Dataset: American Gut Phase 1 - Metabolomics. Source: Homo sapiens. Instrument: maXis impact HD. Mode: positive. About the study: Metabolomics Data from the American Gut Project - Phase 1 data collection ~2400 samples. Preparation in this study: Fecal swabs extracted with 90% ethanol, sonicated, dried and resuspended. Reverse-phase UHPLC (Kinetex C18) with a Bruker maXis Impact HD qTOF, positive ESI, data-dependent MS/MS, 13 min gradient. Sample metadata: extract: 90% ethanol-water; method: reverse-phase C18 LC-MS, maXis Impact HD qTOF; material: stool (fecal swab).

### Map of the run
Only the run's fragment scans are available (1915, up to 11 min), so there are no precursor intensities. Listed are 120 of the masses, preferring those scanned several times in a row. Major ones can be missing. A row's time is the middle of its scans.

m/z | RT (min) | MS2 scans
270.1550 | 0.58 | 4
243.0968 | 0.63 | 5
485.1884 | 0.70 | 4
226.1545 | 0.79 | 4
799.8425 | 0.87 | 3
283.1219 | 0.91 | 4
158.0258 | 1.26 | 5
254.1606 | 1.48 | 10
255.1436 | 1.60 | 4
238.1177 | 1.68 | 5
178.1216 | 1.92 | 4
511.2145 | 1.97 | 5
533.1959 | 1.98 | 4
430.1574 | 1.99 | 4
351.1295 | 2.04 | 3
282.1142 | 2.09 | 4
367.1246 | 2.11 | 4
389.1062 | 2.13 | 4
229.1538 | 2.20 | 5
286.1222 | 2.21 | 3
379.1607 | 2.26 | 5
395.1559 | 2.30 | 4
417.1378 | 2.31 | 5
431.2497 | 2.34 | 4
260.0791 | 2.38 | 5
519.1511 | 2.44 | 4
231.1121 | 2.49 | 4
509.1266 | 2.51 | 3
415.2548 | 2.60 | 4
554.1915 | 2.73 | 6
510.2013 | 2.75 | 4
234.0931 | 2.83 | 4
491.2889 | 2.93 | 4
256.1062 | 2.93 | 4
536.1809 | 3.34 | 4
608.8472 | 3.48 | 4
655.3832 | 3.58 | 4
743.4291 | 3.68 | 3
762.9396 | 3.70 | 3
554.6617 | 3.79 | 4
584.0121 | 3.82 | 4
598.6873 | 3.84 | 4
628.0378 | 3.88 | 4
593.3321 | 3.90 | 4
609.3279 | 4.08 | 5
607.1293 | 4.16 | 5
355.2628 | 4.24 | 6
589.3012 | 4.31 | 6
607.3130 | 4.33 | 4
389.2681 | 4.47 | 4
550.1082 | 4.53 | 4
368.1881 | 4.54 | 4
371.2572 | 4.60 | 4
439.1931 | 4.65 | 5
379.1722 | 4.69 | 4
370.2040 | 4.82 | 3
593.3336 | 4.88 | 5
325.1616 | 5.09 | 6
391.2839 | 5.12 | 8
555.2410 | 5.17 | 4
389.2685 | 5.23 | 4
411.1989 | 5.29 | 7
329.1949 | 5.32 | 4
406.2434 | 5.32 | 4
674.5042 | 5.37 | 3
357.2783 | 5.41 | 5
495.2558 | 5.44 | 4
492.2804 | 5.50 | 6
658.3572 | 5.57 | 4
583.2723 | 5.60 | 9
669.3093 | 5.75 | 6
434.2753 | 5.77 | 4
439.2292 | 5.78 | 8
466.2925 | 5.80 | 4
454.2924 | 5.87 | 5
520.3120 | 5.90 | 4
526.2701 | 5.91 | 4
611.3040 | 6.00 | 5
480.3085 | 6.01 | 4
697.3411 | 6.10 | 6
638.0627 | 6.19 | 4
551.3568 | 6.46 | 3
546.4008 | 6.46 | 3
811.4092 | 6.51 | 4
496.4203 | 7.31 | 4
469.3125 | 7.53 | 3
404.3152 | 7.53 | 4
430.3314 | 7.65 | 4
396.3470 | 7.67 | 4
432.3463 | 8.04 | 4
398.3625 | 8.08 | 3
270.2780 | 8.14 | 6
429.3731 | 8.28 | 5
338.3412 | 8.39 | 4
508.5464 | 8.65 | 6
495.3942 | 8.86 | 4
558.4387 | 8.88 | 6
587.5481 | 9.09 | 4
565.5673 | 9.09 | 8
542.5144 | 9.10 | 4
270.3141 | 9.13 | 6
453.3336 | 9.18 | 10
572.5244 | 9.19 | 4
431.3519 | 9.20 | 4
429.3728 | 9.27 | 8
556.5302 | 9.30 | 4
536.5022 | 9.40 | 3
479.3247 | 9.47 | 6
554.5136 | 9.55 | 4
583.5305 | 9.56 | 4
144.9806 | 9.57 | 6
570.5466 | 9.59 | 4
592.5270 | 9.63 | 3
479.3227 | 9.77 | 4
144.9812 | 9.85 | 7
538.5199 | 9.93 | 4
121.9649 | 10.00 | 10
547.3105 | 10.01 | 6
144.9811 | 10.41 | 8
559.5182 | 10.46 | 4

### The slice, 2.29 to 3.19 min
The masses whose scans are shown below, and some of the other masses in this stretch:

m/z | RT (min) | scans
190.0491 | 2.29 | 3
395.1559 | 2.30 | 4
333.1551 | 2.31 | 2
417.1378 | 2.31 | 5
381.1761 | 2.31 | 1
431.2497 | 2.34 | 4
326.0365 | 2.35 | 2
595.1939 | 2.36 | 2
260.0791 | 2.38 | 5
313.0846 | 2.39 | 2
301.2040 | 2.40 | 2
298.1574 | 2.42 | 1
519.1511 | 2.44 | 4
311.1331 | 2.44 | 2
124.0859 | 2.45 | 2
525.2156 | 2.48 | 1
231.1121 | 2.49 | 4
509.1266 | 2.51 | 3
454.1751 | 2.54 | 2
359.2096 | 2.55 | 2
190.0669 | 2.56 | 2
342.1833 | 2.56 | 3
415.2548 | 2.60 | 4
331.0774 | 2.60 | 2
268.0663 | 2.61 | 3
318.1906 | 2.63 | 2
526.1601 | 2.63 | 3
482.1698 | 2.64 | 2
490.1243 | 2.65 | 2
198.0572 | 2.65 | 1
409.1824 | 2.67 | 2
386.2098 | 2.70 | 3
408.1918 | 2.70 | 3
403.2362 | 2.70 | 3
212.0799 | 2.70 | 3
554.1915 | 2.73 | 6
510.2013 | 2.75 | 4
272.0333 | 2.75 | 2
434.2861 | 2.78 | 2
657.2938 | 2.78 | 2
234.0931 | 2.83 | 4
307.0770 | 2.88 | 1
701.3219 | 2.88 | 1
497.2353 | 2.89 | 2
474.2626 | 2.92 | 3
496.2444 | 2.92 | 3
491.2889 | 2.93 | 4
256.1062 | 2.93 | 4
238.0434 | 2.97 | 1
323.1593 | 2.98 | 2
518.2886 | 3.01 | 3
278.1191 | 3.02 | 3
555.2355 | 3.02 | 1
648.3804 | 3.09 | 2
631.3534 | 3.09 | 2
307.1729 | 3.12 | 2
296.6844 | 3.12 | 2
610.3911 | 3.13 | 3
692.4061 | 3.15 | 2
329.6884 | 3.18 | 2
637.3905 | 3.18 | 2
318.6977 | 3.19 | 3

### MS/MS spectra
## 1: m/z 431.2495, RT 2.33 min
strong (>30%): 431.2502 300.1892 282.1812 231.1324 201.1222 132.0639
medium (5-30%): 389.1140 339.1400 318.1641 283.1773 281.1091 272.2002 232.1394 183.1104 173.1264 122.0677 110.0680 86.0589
C19H35N4O7+; most likely C19H34N4O7 as [M+H]+. No structure assigned. Estimated probability 0.79.
Peaks: 86.0589 C4H8NO+; 132.0639 C5H10NO3+; 173.1264 C8H17N2O2+; 183.1104 C9H15N2O2+; 201.1222 C9H17N2O3+; 231.1324 C10H19N2O4+; 272.2002 C18H26NO+; 281.1091 C8H17N4O7+; 283.1773 C18H23N2O+; 300.1892 C14H26N3O4+; 318.1641 C13H24N3O6+; 431.2502 C19H35N4O7+ precursor

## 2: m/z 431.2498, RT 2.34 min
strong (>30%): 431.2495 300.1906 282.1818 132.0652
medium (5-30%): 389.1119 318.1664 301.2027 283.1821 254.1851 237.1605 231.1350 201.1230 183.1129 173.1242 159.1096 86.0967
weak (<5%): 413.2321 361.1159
C19H35N4O7+; most likely C19H34N4O7 as [M+H]+. No structure assigned. Estimated probability 0.79. Likely class: Carboxylic acids and derivatives.
Peaks: 86.0967 C5H12N+; 132.0652 C5H10NO3+; 183.1129 C9H15N2O2+; 201.1230 C9H17N2O3+; 254.1851 C13H24N3O2+; 300.1906 C14H26N3O4+; 431.2495 C19H35N4O7+ precursor

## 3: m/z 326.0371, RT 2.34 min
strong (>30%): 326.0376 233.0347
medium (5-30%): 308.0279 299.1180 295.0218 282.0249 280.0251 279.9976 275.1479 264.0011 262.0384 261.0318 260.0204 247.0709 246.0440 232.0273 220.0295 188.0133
Likely Urothion, CSc1c(C(O)CO)sc2nc3nc(N)[nH]c(=O)c3nc12 (C11H11N5O3S2, [M+H]+).

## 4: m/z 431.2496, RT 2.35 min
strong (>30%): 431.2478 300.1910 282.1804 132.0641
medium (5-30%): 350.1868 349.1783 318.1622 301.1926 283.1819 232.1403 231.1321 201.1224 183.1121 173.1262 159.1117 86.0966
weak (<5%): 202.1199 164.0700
C19H35N4O7+; most likely C19H34N4O7 as [M+H]+. No structure assigned. Estimated probability 0.80. Likely class: Carboxylic acids and derivatives.
Peaks: 86.0966 C5H12N+; 132.0641 C5H10NO3+; 159.1117 C7H15N2O2+; 183.1121 C9H15N2O2+; 201.1224 C9H17N2O3+; 231.1321 C10H19N2O4+; 282.1804 C14H24N3O3+; 300.1910 C14H26N3O4+; 318.1622 C13H24N3O6+; 431.2478 C19H35N4O7+ precursor

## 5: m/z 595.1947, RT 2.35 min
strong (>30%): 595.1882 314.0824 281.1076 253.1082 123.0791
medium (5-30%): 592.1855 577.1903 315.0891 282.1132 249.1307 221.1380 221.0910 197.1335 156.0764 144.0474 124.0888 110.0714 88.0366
Unassigned.

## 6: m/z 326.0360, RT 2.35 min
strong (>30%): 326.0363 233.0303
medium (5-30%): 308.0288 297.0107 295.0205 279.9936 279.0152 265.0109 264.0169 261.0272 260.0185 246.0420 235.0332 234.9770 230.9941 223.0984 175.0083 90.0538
Best ion formula, uncertain: C11H12N5O3S2+.

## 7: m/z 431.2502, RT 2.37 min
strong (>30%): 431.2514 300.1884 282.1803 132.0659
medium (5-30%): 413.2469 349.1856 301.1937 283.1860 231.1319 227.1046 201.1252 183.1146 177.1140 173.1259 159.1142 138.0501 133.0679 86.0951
By mass alone: 86.0951 C5H12N+. Possible markers: 86.0951 (leucine or isoleucine immonium).

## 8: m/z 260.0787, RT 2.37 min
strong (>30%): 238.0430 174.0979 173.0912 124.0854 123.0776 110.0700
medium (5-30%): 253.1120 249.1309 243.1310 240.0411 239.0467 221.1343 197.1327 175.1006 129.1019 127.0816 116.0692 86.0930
By mass alone: 129.1019 C6H13N2O+, 116.0692 C5H10NO2+, 110.0700 C5H8N3+. Possible markers: 110.0700 (histidine immonium).

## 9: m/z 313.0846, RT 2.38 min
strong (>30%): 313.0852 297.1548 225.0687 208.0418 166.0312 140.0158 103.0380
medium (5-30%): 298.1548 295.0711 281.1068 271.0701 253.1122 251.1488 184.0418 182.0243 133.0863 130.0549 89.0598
Likely Acetaminophen mercapturate, CC(=O)Nc1ccc(O)c(SCC(NC(C)=O)C(=O)O)c1 (C13H16N2O5S, [M+H]+). Estimated probability 0.70. Likely class: Carboxylic acids and derivatives.
Possible structures for C13H16N2O5S [M+H]+ (probability): Acetaminophen mercapturate, CC(=O)Nc1ccc(O)c(SCC(NC(C)=O)C(=O)O)c1: 0.70; something else: 0.30
Peaks: 89.0598 C4H9O2+; 103.0380 C4H7O3+; 140.0158 C6H6NOS+; 166.0312 C8H8NOS+; 184.0418 C8H10NO2S+; 208.0418 C10H10NO2S+; 225.0687 C10H13N2O2S+ (loss of C3H4O3); 295.0711 C13H15N2O4S+ (loss of H2O); 313.0852 C13H17N2O5S+ precursor

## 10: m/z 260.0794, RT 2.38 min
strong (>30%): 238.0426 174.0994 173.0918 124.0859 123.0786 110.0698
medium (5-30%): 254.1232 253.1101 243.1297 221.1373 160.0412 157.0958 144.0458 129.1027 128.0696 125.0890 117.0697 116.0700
By mass alone: 117.0697 C9H9+, 116.0700 C5H10NO2+.

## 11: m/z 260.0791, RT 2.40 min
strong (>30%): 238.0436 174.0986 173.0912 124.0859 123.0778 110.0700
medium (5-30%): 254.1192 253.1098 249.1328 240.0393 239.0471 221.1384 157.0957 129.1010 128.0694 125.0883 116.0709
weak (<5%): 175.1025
By mass alone: 116.0709 C5H10NO2+, 110.0700 C5H8N3+. Possible markers: 110.0700 (histidine immonium). Ranked ion formulas (unconfirmed): C10H15ClN3O3+, score 0.08.

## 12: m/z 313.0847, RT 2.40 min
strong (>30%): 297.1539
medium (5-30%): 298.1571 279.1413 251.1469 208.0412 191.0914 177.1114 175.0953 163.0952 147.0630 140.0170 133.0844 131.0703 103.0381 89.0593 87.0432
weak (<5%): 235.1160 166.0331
The ion is C13H17N2O5S+. This scan alone may not settle the call. Some main peaks are unassigned, so the spectrum may be mixed.

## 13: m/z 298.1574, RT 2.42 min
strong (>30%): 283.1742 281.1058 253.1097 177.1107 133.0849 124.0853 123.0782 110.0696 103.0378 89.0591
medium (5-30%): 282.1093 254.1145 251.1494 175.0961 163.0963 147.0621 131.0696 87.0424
By mass alone: 89.0591 C4H9O2+, 87.0424 C4H7O2+. Possible markers: 89.0591 (polyethylene glycol unit).

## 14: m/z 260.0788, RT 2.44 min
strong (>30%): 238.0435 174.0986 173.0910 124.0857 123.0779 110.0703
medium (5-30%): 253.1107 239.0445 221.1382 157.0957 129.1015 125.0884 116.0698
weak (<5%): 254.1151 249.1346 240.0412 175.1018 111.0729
By mass alone: 124.0857 C6H10N3+, 116.0698 C5H10NO2+.

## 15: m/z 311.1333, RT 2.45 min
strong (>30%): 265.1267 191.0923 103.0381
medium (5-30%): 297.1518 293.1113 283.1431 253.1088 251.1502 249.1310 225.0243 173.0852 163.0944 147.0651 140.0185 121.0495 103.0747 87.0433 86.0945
Mass differences fit CH2O2 to 265.1267. By mass alone: 103.0381 C4H7O3+, 87.0433 C4H7O2+. Ranked ion formulas (unconfirmed): C13H19N4O5+, score 0.21.

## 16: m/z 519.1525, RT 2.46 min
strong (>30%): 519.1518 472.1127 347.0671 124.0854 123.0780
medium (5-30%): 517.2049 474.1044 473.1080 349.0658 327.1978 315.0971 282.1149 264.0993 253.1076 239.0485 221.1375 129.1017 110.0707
Mass differences fit C2H6O to 473.1080. By mass alone: 124.0854 C6H10N3+.

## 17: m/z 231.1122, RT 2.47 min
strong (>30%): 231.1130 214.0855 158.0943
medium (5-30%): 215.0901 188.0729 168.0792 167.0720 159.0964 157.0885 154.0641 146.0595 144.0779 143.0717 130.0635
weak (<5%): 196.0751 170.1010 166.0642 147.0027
The ion is C13H15N2O2+. This scan alone may not settle the call.

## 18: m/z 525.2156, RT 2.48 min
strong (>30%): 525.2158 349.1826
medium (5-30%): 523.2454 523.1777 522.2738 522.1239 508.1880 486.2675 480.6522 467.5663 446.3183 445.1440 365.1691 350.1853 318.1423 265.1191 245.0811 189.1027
C20H38NaO14+; most likely C20H38O14 as [M+Na]+. No structure assigned. This scan alone may not settle the call. Estimated probability 0.77.
Possible structures for C20H38O14 [M+Na]+ (probability): O=C(O)C1OC(OCCOCCOCCOCCOCCOCCOCCO)C(O)C(O)C1O (in silico): 0.12; something else: 0.88

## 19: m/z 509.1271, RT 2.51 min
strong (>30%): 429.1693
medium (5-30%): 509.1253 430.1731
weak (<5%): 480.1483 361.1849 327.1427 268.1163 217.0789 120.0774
Best ion formula, uncertain: C22H30NaO8S2+. Estimated probability 0.81.
Peaks: 429.1693 C22H30NaO5S+ (loss of SO3); 509.1253 C22H30NaO8S2+ precursor

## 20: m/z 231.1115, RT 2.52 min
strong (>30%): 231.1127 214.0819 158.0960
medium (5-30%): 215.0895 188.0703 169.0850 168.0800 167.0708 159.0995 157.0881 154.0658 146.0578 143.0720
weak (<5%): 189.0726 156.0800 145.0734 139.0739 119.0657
Likely Tetrahydroharman-3-carboxylic acid, CC1NC(C(=O)O)Cc2c1[nH]c1ccccc21 (C13H14N2O2, [M+H]+). Estimated probability 0.71. Likely class: Harmala alkaloids.
Possible structures for C13H14N2O2 [M+H]+ (probability): Tetrahydroharman-3-carboxylic acid, CC1NC(C(=O)O)Cc2c1[nH]c1ccccc21: 0.71; something else: 0.29
Peaks: 143.0720 C10H9N+•; 157.0881 C11H11N+•; 158.0960 C11H12N+ (loss of C2H3NO2); 168.0800 C12H10N+ (loss of CH5NO2); 188.0703 C11H10NO2+ (loss of C2H5N); 231.1127 C13H15N2O2+ precursor

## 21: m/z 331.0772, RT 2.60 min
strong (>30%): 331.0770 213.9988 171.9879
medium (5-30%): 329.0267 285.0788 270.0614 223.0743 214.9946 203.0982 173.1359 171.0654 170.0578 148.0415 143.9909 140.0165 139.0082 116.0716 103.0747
C13H19N2O4S2+; most likely C13H18N2O4S2 as [M+H]+. No structure assigned. Estimated probability 0.91. Likely class: Carboxylic acids and derivatives. This scan alone may not settle the call.
Peaks: 103.0747 C5H11O2+; 140.0165 C6H6NOS+; 148.0415 C5H10NO2S+; 171.9879 C6H6NOS2+; 213.9988 C8H8NO2S2+; 223.0743 C7H15N2O4S+; 270.0614 C12H16NO2S2+ (loss of CH3NO2); 331.0770 C13H19N2O4S2+ precursor

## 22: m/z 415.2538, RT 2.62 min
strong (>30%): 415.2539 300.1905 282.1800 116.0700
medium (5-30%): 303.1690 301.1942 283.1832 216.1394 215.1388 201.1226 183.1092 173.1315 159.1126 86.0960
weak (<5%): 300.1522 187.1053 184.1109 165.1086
C19H35N4O6+; most likely C19H34N4O6 as [M+H]+. No structure assigned. Estimated probability 0.97. Likely class: Polypeptides.
Possible structures for C19H34N4O6 [M+H]+ (probability): CC(C)CC(N)C(=O)NC(CO)C(=O)NC(C(=O)N1CCCC1C(=O)O)C(C)C (in silico): 0.12; CCC(C)C(N)C(=O)NC(CO)C(=O)NC(C(=O)N1CCCC1C(=O)O)C(C)C (in silico): 0.07; something else: 0.81
Peaks: 86.0960 C5H12N+; 116.0700 C5H10NO2+; 159.1126 C7H15N2O2+; 173.1315 C13H17+; 201.1226 C9H17N2O3+; 215.1388 C10H19N2O3+; 282.1800 C14H24N3O3+; 300.1522 C13H22N3O5+; 300.1905 C14H26N3O4+; 303.1690 C17H23N2O3+; 415.2539 C19H35N4O6+ precursor

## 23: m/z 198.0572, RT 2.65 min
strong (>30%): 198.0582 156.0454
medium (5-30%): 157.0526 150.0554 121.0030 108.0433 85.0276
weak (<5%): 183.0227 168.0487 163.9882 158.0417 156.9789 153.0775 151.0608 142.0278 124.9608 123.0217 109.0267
The ion is C9H12NO2S+. This scan alone may not settle the call.

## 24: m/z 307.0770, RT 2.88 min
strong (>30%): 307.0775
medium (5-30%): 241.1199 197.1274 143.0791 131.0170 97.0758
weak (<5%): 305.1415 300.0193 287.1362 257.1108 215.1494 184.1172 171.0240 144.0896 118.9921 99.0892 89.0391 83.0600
By mass alone: 97.0758 C5H9N2+, 89.0391 C7H5+, 83.0600 C4H7N2+.

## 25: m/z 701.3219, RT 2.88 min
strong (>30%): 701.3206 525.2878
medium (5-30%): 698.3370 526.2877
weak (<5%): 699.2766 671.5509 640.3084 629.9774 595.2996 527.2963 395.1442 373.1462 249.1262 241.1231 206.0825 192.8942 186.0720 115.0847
Mass differences fit C6H8O6 to 525.2878.

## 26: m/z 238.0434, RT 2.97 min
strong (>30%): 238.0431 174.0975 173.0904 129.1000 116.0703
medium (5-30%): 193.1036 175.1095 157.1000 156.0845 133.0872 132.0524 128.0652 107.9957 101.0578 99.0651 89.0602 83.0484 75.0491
Not annotated.

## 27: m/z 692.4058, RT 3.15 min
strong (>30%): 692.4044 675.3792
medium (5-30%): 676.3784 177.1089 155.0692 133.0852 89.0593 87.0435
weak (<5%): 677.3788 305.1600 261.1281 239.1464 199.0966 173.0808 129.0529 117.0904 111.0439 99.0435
C30H62NO16+; most likely C30H58O16 as [M+NH4]+. No structure assigned. Estimated probability 0.90.
Possible structures for C30H58O16 [M+NH4]+ (probability): OCCOCCOCCOCCOCCOCCOC1COC2C(OCCOCCOCCOCCOCCOCCO)COC12 (in silico): 0.08; O=C(O)CCCCC(=O)OCCOCCOCCOCCOCCOCCOCCOCCOCCOCCOCCOCCO: 0.04; O=C(CCCCC(=O)OCCOCCOCCOCCOCCOCCO)OCCOCCOCCOCCOCCOCCO (in silico): 0.03; something else: 0.85
Peaks: 87.0435 C4H7O2+; 89.0593 C4H9O2+; 99.0435 C5H7O2+; 111.0439 C6H7O2+; 117.0904 C6H13O2+; 129.0529 C6H9O3+; 133.0852 C6H13O3+; 155.0692 C8H11O3+; 173.0808 C8H13O4+; 239.1464 C10H23O6+; 675.3792 C30H59O16+ (loss of NH3); 692.4044 C30H62NO16+ precursor

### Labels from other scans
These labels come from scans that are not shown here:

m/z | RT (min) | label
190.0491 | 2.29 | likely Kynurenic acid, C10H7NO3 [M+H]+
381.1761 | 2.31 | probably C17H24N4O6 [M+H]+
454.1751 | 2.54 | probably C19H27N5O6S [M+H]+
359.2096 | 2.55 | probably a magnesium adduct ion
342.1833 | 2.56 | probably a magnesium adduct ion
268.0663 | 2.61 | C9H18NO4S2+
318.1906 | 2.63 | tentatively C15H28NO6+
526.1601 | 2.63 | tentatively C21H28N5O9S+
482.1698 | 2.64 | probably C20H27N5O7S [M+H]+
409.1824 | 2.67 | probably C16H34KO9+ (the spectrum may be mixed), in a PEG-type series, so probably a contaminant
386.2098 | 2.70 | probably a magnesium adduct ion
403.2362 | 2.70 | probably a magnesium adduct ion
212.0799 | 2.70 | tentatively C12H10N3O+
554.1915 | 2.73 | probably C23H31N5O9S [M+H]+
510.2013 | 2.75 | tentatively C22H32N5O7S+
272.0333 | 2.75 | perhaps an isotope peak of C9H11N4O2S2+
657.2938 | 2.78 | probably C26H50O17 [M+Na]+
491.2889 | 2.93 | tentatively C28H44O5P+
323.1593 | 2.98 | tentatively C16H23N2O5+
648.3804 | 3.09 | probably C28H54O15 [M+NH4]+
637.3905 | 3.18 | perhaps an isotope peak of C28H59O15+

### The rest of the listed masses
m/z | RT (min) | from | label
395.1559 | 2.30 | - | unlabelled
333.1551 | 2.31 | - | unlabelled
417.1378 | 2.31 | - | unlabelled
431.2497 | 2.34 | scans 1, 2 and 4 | probably C19H34N4O7 [M+H]+
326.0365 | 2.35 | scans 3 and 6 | likely Urothion, C11H11N5O3S2 [M+H]+
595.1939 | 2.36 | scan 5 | unlabelled
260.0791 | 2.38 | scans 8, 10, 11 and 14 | unlabelled
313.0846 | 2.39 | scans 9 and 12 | likely Acetaminophen mercapturate, C13H16N2O5S [M+H]+
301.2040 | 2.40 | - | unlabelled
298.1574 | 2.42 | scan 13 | unlabelled
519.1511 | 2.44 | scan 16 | unlabelled
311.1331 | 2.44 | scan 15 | unlabelled
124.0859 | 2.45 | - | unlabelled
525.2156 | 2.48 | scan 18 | probably C20H38O14 [M+Na]+
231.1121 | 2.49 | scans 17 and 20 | likely Tetrahydroharman-3-carboxylic acid, C13H14N2O2 [M+H]+
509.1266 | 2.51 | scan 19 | tentatively C22H30NaO8S2+
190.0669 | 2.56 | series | likely a PEG-type polymer or detergent, in a series with steps of C2H4O
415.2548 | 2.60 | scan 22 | probably C19H34N4O6 [M+H]+
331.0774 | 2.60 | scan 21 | probably C13H18N2O4S2 [M+H]+
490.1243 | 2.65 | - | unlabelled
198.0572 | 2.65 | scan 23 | probably C9H12NO2S+
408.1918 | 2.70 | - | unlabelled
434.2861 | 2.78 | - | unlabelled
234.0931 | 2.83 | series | likely a PEG-type polymer or detergent, in a series with steps of C2H4O
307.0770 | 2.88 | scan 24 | unlabelled
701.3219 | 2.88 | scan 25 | unlabelled
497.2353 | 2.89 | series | likely a PEG-type polymer or detergent, in a series with steps of C2H4O
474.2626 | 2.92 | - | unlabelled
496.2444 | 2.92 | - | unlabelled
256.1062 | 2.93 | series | likely a PEG-type polymer or detergent, in a series with steps of C2H4O
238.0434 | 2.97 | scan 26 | unlabelled
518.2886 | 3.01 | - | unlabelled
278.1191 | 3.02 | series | likely a PEG-type polymer or detergent, in a series with steps of C2H4O
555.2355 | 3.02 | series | likely a PEG-type polymer or detergent, in a series with steps of C2H4O
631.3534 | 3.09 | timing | probably [M+H]+ of the molecule that gives 648.3804 (C28H54O15)
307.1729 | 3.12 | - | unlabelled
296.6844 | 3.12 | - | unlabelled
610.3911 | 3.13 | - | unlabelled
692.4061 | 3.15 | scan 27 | probably C30H58O16 [M+NH4]+
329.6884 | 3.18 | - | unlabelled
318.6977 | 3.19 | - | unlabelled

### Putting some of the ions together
- At 3.09 min, 2 masses probably come from one molecule, C28H54O15: 648.3804 [M+NH4]+ and 631.3534 [M+H]+.